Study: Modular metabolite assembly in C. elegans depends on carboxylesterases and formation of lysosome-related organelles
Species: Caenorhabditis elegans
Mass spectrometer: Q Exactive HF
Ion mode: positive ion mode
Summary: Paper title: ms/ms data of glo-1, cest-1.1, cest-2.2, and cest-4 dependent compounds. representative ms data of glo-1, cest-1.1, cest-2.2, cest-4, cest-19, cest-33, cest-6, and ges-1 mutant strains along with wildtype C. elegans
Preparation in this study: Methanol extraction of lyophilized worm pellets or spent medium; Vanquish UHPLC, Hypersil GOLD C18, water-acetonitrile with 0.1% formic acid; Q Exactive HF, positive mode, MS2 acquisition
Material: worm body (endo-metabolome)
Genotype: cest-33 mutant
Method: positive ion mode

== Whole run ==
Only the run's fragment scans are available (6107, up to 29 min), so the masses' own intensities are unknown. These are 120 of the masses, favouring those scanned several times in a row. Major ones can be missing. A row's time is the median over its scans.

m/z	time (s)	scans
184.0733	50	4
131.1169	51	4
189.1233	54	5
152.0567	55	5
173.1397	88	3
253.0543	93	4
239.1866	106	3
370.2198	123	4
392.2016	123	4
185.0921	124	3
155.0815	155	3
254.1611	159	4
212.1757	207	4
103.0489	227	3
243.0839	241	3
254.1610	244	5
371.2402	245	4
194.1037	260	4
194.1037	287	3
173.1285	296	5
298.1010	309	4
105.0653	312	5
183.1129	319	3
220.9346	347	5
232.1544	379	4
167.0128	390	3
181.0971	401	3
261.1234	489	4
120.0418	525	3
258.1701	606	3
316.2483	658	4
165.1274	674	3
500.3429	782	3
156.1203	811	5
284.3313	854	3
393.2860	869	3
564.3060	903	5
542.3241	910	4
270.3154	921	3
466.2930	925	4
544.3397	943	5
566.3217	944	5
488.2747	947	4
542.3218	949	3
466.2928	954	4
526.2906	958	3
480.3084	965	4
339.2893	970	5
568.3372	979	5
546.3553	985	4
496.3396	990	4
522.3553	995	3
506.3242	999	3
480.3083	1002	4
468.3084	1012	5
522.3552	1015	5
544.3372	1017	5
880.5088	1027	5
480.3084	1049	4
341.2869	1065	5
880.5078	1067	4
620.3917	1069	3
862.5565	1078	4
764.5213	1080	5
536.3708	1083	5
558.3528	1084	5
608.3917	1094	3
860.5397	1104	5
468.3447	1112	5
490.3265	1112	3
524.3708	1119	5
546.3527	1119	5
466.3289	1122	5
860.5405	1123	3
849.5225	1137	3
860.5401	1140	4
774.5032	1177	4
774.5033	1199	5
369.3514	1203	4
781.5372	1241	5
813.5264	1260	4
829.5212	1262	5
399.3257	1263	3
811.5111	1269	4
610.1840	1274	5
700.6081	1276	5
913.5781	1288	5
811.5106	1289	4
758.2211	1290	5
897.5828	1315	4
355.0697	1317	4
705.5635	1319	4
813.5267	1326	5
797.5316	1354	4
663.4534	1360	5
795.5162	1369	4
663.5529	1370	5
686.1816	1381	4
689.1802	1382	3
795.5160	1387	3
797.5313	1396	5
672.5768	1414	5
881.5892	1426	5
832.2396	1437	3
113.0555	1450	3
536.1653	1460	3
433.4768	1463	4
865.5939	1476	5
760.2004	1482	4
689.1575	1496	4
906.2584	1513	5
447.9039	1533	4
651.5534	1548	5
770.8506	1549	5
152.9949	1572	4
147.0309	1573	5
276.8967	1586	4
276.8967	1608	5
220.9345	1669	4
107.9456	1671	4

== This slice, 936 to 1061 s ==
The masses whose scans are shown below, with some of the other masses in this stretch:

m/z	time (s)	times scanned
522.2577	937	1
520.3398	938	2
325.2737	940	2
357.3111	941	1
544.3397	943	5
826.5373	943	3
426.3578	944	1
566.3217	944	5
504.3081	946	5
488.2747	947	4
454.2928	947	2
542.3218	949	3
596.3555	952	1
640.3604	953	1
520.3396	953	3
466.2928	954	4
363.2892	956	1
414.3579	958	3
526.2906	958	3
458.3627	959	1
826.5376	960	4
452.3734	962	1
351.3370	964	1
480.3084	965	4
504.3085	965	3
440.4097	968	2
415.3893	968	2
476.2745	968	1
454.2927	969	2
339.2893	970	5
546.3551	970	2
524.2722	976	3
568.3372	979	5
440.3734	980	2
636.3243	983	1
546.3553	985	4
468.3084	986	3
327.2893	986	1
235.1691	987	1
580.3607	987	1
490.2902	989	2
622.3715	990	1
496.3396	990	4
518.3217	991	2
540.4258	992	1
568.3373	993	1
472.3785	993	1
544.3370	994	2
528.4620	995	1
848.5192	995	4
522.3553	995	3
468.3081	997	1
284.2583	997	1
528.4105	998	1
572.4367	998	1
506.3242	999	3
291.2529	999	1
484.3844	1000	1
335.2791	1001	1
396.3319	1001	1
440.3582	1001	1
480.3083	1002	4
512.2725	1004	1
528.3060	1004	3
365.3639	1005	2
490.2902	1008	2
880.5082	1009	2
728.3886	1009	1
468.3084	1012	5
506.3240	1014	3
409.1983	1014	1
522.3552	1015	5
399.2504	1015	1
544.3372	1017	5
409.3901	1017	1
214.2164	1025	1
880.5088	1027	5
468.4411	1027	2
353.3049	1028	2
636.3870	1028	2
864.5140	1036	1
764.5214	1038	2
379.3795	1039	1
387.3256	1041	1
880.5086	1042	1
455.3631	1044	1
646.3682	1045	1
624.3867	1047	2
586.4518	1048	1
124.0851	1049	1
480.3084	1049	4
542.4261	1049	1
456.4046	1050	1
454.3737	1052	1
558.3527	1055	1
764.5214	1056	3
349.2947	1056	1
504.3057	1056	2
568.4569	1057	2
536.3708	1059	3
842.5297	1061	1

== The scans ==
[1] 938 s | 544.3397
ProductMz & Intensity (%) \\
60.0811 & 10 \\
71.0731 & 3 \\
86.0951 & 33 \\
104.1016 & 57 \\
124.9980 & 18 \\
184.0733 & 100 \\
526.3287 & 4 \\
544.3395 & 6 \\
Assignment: Tentatively the lipid LPC 20:4 (C28H50NO7P, [M+H]+). Estimated probability 0.62.
Peak formulas, by exact mass: m/z 60.0811 C3H10N+; m/z 86.0951 C5H12N+; m/z 184.0733 C5H15NO4P+; m/z 544.3395 precursor

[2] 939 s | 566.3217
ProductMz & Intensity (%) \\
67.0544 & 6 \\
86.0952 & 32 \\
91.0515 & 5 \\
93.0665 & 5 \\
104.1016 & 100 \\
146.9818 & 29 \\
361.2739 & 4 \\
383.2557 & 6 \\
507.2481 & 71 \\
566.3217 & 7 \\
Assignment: Elutes with scan 1, and the two masses fit one molecule, C28H50NO7P, as [M+H]+ there and [M+Na]+ here. The ion is then C28H50NNaO7P+.

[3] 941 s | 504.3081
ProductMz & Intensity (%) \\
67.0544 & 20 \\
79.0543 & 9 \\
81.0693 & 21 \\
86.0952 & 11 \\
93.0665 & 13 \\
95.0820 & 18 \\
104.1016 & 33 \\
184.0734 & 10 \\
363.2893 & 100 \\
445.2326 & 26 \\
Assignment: Ion formula C25H47NO7P+; adduct and structure open. A better scan would help confirm this.

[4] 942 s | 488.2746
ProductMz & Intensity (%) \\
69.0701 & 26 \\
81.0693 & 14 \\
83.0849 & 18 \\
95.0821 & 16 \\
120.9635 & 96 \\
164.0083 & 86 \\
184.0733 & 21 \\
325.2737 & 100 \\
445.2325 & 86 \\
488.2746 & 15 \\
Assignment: Ion formula C22H44NNaO7P+; adduct and structure open.

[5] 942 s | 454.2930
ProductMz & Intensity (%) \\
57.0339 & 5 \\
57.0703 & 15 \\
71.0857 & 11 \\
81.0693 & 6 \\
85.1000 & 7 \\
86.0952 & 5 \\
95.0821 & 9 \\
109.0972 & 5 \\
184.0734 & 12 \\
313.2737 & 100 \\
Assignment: Ion formula C21H45NO7P+; adduct and structure open.

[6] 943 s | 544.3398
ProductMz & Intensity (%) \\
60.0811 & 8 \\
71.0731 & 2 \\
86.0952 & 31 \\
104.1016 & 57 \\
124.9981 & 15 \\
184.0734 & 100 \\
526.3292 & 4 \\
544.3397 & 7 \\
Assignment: Tentatively the lipid LPC 20:4 (C28H50NO7P, [M+H]+). This ion alone may not settle the call. Estimated probability 0.51.
Peak formulas, by exact mass: m/z 60.0811 C3H10N+; m/z 86.0952 C5H12N+; m/z 184.0734 C5H15NO4P+; m/z 544.3397 precursor

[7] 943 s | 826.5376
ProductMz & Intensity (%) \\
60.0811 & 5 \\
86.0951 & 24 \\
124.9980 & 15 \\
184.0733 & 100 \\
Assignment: Best ion formula, uncertain: C46H78NNaO8P+. This ion alone may not settle the call. Estimated probability 0.75.
Peak formulas, by exact mass: m/z 60.0811 C3H10N+; m/z 86.0951 C5H12N+

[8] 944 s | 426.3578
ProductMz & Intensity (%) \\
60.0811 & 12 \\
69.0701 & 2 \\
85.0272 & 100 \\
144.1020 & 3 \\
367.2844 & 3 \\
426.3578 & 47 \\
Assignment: Ion formula C25H48NO4+; adduct and structure open. A better scan would help confirm this. Estimated probability 0.98.
Peak formulas, by exact mass: m/z 60.0811 C3H10N+; m/z 85.0272 C4H5O2+; m/z 426.3578 precursor

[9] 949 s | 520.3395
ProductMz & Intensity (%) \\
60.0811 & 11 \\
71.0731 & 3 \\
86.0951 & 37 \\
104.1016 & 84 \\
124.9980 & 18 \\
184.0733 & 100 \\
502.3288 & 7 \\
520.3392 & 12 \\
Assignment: Ion C26H51NO7P+, likely [M+H]+ of C26H50NO7P; structure open. Estimated probability 0.97. Class: Glycerophospholipids.
Peak formulas, by exact mass: m/z 60.0811 C3H10N+; m/z 86.0951 C5H12N+; m/z 184.0733 C5H15NO4P+; m/z 520.3392 precursor

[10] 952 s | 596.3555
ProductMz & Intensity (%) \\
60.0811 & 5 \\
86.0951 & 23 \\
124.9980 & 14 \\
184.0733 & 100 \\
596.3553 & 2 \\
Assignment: Likely the lipid PC 20:1;O2 (C28H54NO10P, [M+H]+). Estimated probability 0.78.
Peak formulas, by exact mass: m/z 60.0811 C3H10N+; m/z 86.0951 C5H12N+; m/z 184.0733 C5H15NO4P+; m/z 596.3553 precursor

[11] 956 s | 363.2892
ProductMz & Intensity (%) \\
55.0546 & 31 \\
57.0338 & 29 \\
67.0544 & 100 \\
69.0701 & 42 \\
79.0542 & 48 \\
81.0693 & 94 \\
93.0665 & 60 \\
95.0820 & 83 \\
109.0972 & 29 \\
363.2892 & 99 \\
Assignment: Ion C23H39O3+, likely [M+H-H2O]+ of C23H40O4; structure open. Estimated probability 0.76.
Peak formulas, by exact mass: m/z 55.0546 C4H7+; m/z 57.0338 C3H5O+; m/z 67.0544 C5H7+; m/z 69.0701 C5H9+; m/z 79.0542 C6H7+; m/z 81.0693 C6H9+; m/z 363.2892 precursor

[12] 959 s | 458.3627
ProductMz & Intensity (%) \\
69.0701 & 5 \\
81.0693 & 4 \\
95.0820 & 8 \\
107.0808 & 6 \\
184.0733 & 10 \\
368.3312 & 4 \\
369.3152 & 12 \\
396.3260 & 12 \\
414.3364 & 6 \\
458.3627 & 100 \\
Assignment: Small ions: 107.0808 C3H11N2O2+, 81.0693 C6H9+.

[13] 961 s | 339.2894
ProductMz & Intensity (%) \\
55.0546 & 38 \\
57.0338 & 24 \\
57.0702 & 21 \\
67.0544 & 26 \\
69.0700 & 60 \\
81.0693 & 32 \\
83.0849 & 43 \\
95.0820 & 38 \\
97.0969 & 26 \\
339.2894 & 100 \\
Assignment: Ion formula C21H39O3+; adduct and structure open. Estimated probability 1.00. Class: Glycerolipids.
Peak formulas, by exact mass: m/z 55.0546 C4H7+; m/z 57.0338 C3H5O+; m/z 57.0702 C4H9+; m/z 67.0544 C5H7+; m/z 69.0700 C5H9+; m/z 81.0693 C6H9+; m/z 83.0849 C6H11+; m/z 339.2894 precursor

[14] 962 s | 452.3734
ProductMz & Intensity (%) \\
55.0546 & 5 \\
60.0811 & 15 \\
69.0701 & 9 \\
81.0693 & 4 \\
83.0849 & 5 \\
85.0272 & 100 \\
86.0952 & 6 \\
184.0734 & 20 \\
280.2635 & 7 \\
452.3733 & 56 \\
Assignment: Ion formula C27H50NO4+; adduct and structure open. Estimated probability 1.00. Class: Fatty Acyls.
Peak formulas, by exact mass: m/z 55.0546 C4H7+; m/z 60.0811 C3H10N+; m/z 69.0701 C5H9+; m/z 81.0693 C6H9+; m/z 83.0849 C6H11+; m/z 85.0272 C4H5O2+; m/z 86.0952 C5H12N+; m/z 452.3733 precursor

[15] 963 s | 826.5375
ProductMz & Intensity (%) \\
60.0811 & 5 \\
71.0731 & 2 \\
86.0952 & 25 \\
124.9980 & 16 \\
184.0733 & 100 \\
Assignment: Ion formula C46H78NNaO8P+; adduct and structure open. Estimated probability 0.90. Class: Glycerophospholipids. This ion alone may not settle the call.
Peak formulas, by exact mass: m/z 60.0811 C3H10N+; m/z 86.0952 C5H12N+

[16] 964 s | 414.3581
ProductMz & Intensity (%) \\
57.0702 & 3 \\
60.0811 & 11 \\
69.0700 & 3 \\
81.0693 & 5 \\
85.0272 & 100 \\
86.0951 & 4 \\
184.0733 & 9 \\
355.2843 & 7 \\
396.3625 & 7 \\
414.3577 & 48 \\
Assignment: acylcarnitine; CAR 17:0; C24H47NO4; [M+H]+.
Peak formulas, by exact mass: m/z 60.0811 C3H10N+; m/z 81.0693 C6H9+; m/z 85.0272 C4H5O2+; m/z 414.3577 precursor

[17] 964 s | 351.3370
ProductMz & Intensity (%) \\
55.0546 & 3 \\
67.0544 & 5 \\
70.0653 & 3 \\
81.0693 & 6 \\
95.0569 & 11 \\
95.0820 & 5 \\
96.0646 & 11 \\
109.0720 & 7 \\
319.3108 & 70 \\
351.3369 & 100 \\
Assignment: Best ion formula, uncertain: C22H43N2O+.

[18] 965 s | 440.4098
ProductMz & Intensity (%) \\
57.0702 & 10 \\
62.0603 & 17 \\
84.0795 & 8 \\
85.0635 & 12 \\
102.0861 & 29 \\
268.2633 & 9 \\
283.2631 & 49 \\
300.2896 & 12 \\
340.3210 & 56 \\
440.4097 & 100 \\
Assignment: Ion C27H54NO3+, likely [M+H]+ of C27H53NO3; structure open.

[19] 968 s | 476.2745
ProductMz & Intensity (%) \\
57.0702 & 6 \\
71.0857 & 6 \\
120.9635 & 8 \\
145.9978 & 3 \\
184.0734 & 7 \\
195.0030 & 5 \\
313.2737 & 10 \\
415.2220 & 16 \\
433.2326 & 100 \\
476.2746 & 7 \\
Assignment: Tentatively the lipid LPE 16:0 (C21H44NO7P, [M+Na]+).

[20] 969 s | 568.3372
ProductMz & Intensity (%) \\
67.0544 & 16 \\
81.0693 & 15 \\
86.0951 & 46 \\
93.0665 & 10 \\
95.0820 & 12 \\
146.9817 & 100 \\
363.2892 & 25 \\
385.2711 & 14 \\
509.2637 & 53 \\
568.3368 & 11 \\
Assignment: Lipid LPC 20:3 (C28H52NO7P, [M+Na]+); chains and positions are not fixed. Estimated probability 0.90.
Peak formulas, by exact mass: m/z 67.0544 C5H7+; m/z 81.0693 C6H9+; m/z 86.0951 C5H12N+; m/z 146.9817 C2H5NaO4P+; m/z 385.2711 C25H37O3+; m/z 568.3368 precursor

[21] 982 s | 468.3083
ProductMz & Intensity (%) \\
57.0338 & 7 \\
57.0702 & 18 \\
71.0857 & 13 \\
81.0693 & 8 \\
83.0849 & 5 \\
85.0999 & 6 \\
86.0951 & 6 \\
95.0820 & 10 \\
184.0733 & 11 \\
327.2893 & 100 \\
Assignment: Ion formula C22H47NO7P+; adduct and structure open.

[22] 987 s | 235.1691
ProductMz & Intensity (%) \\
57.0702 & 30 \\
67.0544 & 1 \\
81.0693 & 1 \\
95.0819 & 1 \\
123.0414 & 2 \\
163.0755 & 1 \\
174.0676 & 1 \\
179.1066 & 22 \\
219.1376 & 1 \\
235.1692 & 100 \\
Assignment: [M+H]+ of C15H22O2; a weak lead is 3,5-Ditert-butyl-4-hydroxybenzaldehyde, CC(C)(C)c1cc(C=O)cc(C(C)(C)C)c1O or something close to it. Estimated probability 0.58.
Ranked candidates for C15H22O2 [M+H]+: 3,5-Ditert-butyl-4-hydroxybenzaldehyde, CC(C)(C)c1cc(C=O)cc(C(C)(C)C)c1O 0.44; 3,5-Di-tert-butylsalicylaldehyde, CC(C)(C)c1cc(C=O)c(O)c(C(C)(C)C)c1 0.06; other 0.50
Peak formulas, by exact mass: m/z 57.0702 C4H9+; m/z 179.1066 C11H15O2+ (loss of C4H8); m/z 235.1692 precursor

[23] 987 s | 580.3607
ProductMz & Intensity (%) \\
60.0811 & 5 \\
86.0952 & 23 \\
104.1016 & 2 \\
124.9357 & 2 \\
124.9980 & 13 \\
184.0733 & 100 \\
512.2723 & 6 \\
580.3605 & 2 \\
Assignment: Tentatively the lipid PC 20:1;O (C28H54NO9P, [M+H]+). The call may need more than this one scan. Estimated probability 0.55.
Peak formulas, by exact mass: m/z 60.0811 C3H10N+; m/z 86.0952 C5H12N+; m/z 184.0733 C5H15NO4P+; m/z 580.3605 precursor

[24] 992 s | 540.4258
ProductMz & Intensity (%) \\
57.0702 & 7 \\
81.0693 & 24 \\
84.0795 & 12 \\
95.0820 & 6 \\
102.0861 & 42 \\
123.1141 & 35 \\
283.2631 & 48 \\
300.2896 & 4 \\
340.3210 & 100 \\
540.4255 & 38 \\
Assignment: Ion C31H58NO6+, likely [M+H]+ of C31H57NO6; structure open.

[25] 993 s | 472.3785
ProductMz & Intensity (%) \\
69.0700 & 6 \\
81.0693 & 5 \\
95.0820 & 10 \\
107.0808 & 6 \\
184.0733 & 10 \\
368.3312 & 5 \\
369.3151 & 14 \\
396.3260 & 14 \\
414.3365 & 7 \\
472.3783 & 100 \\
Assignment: Small ions: 107.0808 C3H11N2O2+, 81.0693 C6H9+.

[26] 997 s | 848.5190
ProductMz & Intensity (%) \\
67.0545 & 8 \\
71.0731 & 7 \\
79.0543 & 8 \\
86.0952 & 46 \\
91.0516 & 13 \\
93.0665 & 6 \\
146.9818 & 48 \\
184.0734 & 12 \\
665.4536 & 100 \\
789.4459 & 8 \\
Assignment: Ion C48H76NNaO8P+, likely [M+Na]+ of C48H76NO8P; structure open. Estimated probability 0.96. Class: Glycerophospholipids.
Peak formulas, by exact mass: m/z 67.0545 C5H7+; m/z 79.0543 C6H7+; m/z 86.0952 C5H12N+; m/z 146.9818 C2H5NaO4P+; m/z 665.4536 C45H61O4+

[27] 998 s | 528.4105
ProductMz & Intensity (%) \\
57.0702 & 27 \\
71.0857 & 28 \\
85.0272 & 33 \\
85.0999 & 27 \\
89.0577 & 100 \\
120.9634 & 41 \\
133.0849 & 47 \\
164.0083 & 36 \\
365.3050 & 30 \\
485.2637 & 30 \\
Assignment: Best ion formula, uncertain: C26H58NO9+.

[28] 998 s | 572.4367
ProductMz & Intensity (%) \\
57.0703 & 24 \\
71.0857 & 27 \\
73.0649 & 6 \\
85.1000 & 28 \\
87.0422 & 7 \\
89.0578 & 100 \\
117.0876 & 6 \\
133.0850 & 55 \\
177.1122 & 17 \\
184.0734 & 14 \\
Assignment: Ion formula C28H62NO10+; adduct and structure open. Estimated probability 1.00. Class: Organooxygen compounds.
Peak formulas, by exact mass: m/z 57.0703 C4H9+; m/z 71.0857 C5H11+; m/z 73.0649 C4H9O+; m/z 85.1000 C6H13+; m/z 133.0850 C6H13O3+; m/z 177.1122 C8H17O4+

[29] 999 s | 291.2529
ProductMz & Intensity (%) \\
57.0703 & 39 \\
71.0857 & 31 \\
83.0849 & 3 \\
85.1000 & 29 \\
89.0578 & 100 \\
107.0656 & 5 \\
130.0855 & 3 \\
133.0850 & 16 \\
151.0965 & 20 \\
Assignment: Ion formula C16H35O4+; adduct and structure open. Estimated probability 1.00. Class: Organooxygen compounds.
Peak formulas, by exact mass: m/z 57.0703 C4H9+; m/z 71.0857 C5H11+; m/z 85.1000 C6H13+; m/z 151.0965 C6H15O4+

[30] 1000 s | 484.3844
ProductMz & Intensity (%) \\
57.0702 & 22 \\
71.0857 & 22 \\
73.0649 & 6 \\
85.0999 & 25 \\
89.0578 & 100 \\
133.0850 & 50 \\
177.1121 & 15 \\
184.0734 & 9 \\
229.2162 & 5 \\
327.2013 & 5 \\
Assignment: Ion formula C24H54NO8+; adduct and structure open. Estimated probability 1.00. Class: Organooxygen compounds.
Peak formulas, by exact mass: m/z 57.0702 C4H9+; m/z 71.0857 C5H11+; m/z 73.0649 C4H9O+; m/z 85.0999 C6H13+; m/z 133.0850 C6H13O3+; m/z 177.1121 C8H17O4+

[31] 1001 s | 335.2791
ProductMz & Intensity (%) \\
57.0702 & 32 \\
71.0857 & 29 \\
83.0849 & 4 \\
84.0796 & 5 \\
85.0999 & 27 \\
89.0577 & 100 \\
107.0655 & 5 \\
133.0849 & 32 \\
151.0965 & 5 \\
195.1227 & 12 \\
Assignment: Ion formula C18H39O5+; adduct and structure open. Estimated probability 1.00. Class: Organooxygen compounds.
Peak formulas, by exact mass: m/z 57.0702 C4H9+; m/z 71.0857 C5H11+; m/z 83.0849 C6H11+; m/z 85.0999 C6H13+; m/z 151.0965 C6H15O4+; m/z 195.1227 C8H19O5+

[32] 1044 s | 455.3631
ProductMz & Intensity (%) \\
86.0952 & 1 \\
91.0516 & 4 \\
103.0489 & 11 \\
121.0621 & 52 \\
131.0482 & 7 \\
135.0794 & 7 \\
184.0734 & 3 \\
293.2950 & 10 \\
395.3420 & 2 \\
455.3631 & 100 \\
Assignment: Best ion formula, uncertain: C29H47N2O2+.

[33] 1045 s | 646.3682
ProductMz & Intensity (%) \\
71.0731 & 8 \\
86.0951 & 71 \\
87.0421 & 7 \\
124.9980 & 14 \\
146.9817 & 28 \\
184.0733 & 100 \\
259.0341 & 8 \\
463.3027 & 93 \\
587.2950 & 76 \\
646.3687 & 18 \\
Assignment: Best ion formula, uncertain: C30H58NNaO10P+. Estimated probability 0.65.
Peak formulas, by exact mass: m/z 86.0951 C5H12N+; m/z 146.9817 C2H5NaO4P+; m/z 463.3027 C27H43O6+; m/z 646.3687 precursor

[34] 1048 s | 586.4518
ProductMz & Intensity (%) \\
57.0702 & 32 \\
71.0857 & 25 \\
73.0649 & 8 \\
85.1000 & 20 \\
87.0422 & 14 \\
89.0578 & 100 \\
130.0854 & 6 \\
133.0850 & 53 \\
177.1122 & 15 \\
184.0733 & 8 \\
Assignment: Ion formula C29H64NO10+; adduct and structure open. Estimated probability 1.00. Class: Organooxygen compounds.
Peak formulas, by exact mass: m/z 57.0702 C4H9+; m/z 71.0857 C5H11+; m/z 73.0649 C4H9O+; m/z 85.1000 C6H13+; m/z 133.0850 C6H13O3+; m/z 177.1122 C8H17O4+

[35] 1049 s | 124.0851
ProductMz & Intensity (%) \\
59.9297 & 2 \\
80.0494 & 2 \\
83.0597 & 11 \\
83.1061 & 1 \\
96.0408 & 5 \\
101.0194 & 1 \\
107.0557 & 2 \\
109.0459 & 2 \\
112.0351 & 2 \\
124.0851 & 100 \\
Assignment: Small ions: 83.0597 C4H7N2+, 80.0494 C5H6N+.

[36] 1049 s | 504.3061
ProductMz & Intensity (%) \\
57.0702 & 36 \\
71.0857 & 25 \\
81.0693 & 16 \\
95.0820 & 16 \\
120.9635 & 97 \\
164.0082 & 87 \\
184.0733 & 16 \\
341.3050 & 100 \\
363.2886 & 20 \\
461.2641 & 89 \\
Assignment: Ion formula C23H48NNaO7P+; adduct and structure open.

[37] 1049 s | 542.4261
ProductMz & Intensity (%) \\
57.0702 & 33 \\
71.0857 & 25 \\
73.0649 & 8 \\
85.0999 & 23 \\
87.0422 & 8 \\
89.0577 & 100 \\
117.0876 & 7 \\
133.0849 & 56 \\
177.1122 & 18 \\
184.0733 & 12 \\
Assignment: Best ion formula, uncertain: C27H60NO9+. The call may need more than this one scan. Estimated probability 0.80.
Ranked candidates for C27H56O9 [M+NH4]+: CCCCCCCCCCCOCCOCCOCCOCCOCCOCCOCCOCCO 0.30; other 0.70
Peak formulas, by exact mass: m/z 57.0702 C4H9+; m/z 71.0857 C5H11+; m/z 73.0649 C4H9O+; m/z 85.0999 C6H13+; m/z 133.0849 C6H13O3+; m/z 177.1122 C8H17O4+

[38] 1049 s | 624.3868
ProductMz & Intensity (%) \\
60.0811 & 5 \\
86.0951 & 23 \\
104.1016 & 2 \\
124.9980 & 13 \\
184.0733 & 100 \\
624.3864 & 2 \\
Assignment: Tentatively the lipid PC 22:1;O2 (C30H58NO10P, [M+H]+). Estimated probability 0.94.
Peak formulas, by exact mass: m/z 60.0811 C3H10N+; m/z 86.0951 C5H12N+; m/z 184.0733 C5H15NO4P+; m/z 624.3864 precursor

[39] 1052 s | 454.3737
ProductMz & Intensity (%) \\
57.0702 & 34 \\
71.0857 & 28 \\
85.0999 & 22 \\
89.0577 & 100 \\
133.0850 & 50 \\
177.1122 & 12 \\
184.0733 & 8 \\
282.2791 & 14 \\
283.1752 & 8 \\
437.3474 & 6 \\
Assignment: Best ion formula, uncertain: C23H52NO7+. The call may need more than this one scan. Estimated probability 0.68.
Peak formulas, by exact mass: m/z 57.0702 C4H9+; m/z 71.0857 C5H11+; m/z 85.0999 C6H13+; m/z 133.0850 C6H13O3+; m/z 177.1122 C8H17O4+

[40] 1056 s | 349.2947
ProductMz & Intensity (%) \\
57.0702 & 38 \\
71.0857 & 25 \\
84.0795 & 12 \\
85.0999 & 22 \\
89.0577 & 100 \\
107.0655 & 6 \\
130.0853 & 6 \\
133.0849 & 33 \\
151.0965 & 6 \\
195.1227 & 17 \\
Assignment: Small ions: 133.0849 C6H13O3+, 130.0853 C6H12NO2+, 71.0857 C5H11+.

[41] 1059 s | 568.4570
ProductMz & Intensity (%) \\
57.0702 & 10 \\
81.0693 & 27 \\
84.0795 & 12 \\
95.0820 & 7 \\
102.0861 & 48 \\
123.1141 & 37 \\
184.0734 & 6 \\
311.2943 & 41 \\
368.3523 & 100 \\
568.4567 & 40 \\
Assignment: Ion C33H62NO6+, likely [M+H]+ of C33H61NO6; structure open.

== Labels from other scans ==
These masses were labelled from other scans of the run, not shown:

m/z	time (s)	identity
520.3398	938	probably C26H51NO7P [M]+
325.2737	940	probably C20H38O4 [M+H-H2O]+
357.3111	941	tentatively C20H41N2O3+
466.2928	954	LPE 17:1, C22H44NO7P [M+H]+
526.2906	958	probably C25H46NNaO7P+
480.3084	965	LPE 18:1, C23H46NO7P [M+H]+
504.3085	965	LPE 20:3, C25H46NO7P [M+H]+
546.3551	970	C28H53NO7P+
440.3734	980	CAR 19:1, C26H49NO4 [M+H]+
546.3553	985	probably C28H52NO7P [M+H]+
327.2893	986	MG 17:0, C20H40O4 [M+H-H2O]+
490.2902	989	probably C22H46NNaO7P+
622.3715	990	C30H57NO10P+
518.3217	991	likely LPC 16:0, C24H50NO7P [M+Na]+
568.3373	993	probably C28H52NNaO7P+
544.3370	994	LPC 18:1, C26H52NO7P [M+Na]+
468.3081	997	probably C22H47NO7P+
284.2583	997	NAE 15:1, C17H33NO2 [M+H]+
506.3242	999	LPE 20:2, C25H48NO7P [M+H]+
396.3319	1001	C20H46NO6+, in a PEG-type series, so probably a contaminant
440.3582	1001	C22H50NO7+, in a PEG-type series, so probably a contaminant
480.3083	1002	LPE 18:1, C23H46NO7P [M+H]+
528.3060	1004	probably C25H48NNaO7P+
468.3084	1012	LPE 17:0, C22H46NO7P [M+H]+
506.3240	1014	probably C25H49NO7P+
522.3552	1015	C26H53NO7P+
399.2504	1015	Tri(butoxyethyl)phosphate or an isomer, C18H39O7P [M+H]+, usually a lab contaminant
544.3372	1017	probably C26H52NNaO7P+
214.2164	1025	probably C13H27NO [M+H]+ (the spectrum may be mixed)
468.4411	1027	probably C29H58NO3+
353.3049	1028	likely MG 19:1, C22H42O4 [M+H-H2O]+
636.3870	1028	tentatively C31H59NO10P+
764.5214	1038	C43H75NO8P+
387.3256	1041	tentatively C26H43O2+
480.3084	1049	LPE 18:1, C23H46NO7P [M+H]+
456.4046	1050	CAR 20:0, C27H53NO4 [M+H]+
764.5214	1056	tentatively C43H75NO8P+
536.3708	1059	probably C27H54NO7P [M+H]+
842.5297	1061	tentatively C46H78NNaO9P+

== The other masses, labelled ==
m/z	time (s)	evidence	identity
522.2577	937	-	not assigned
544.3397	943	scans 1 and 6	tentatively LPC 20:4, C28H50NO7P [M+H]+
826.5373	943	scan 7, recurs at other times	tentatively C46H78NNaO8P+ (perhaps background, or a peak's tail)
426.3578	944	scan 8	probably C25H48NO4+
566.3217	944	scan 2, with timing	probably [M+Na]+ of the molecule that gives 544.3397 (tentatively LPC 20:4)
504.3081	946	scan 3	probably C25H47NO7P+
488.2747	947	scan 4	probably C22H44NNaO7P+
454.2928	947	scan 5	probably C21H45NO7P+
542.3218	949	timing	probably [M+Na]+ of the molecule that gives 520.3396 (C26H50NO7P)
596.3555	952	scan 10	likely PC 20:1;O2, C28H54NO10P [M+H]+
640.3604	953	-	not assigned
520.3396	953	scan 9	probably C26H50NO7P [M+H]+
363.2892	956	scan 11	probably C23H40O4 [M+H-H2O]+
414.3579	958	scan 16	CAR 17:0, C24H47NO4 [M+H]+
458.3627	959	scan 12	not assigned
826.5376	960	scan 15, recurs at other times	probably C46H78NNaO8P+ (perhaps background, or a peak's tail)
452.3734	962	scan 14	C27H50NO4+
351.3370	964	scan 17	tentatively C22H43N2O+
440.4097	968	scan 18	probably C27H53NO3 [M+H]+
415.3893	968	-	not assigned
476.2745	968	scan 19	tentatively LPE 16:0, C21H44NO7P [M+Na]+
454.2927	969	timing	probably [M+H]+ of the molecule that gives 476.2745 (tentatively LPE 16:0)
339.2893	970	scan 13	C21H39O3+
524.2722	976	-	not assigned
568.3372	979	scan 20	LPC 20:3, C28H52NO7P [M+Na]+
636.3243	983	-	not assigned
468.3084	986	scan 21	probably C22H47NO7P+
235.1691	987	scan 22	tentatively 3,5-Ditert-butyl-4-hydroxybenzaldehyde or an isomer, C15H22O2 [M+H]+, usually a lab contaminant
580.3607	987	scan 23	tentatively PC 20:1;O, C28H54NO9P [M+H]+
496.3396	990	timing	probably [M+H]+ of the molecule that gives 518.3217 (likely LPC 16:0)
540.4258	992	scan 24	probably C31H57NO6 [M+H]+
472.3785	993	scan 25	not assigned
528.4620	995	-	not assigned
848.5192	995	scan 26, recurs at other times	probably C48H76NO8P [M+Na]+ (perhaps background, or a peak's tail)
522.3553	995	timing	probably [M+H]+ of the molecule that gives 544.3370 (LPC 18:1)
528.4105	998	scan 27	tentatively C26H58NO9+, in a PEG-type series, so probably a contaminant
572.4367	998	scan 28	C28H62NO10+, in a PEG-type series, so probably a contaminant
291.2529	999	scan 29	C16H35O4+
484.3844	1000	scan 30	C24H54NO8+, in a PEG-type series, so probably a contaminant
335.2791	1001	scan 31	C18H39O5+
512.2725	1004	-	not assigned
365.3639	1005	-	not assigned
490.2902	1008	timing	probably [M+Na]+ of the molecule that gives 468.3084 (LPE 17:0)
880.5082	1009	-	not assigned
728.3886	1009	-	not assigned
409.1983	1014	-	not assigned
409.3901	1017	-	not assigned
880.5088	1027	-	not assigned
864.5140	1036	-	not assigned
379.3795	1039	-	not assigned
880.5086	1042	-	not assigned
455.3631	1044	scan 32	tentatively C29H47N2O2+
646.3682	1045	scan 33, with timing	probably [M+Na]+ of the molecule that gives 624.3867 (tentatively PC 22:1;O2)
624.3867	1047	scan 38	tentatively PC 22:1;O2, C30H58NO10P [M+H]+
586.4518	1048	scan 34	C29H64NO10+
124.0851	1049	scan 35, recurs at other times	not assigned (perhaps background, or a peak's tail)
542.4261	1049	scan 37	tentatively C27H60NO9+
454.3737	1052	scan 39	tentatively C23H52NO7+
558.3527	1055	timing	probably [M+Na]+ of the molecule that gives 536.3708 (C27H54NO7P)
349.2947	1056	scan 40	not assigned
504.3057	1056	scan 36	probably C23H48NNaO7P+
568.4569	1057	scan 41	probably C33H61NO6 [M+H]+

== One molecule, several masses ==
- At 943 s, 2 masses probably come from one molecule, tentatively LPC 20:4 (C28H50NO7P): 544.3397 [M+H]+ and 566.3217 [M+Na]+.
- At 953 s, 2 masses probably come from one molecule, C26H50NO7P: 520.3396 [M+H]+ and 542.3218 [M+Na]+.
- At 968 s, 2 masses probably come from one molecule, tentatively LPE 16:0 (C21H44NO7P): 476.2745 [M+Na]+ and 454.2927 [M+H]+.
- At 991 s, 2 masses probably come from one molecule, likely LPC 16:0 (C24H50NO7P): 518.3217 [M+Na]+ and 496.3396 [M+H]+.
- At 994 s, 2 masses probably come from one molecule, LPC 18:1 (C26H52NO7P): 544.3370 [M+Na]+ and 522.3553 [M+H]+.
- At 1012 s, 2 masses probably come from one molecule, LPE 17:0 (C22H46NO7P): 468.3084 [M+H]+ and 490.2902 [M+Na]+.
- At 1047 s, 2 masses probably come from one molecule, tentatively PC 22:1;O2 (C30H58NO10P): 624.3867 [M+H]+ and 646.3682 [M+Na]+.
- At 1059 s, 2 masses probably come from one molecule, C27H54NO7P: 536.3708 [M+H]+ and 558.3527 [M+Na]+.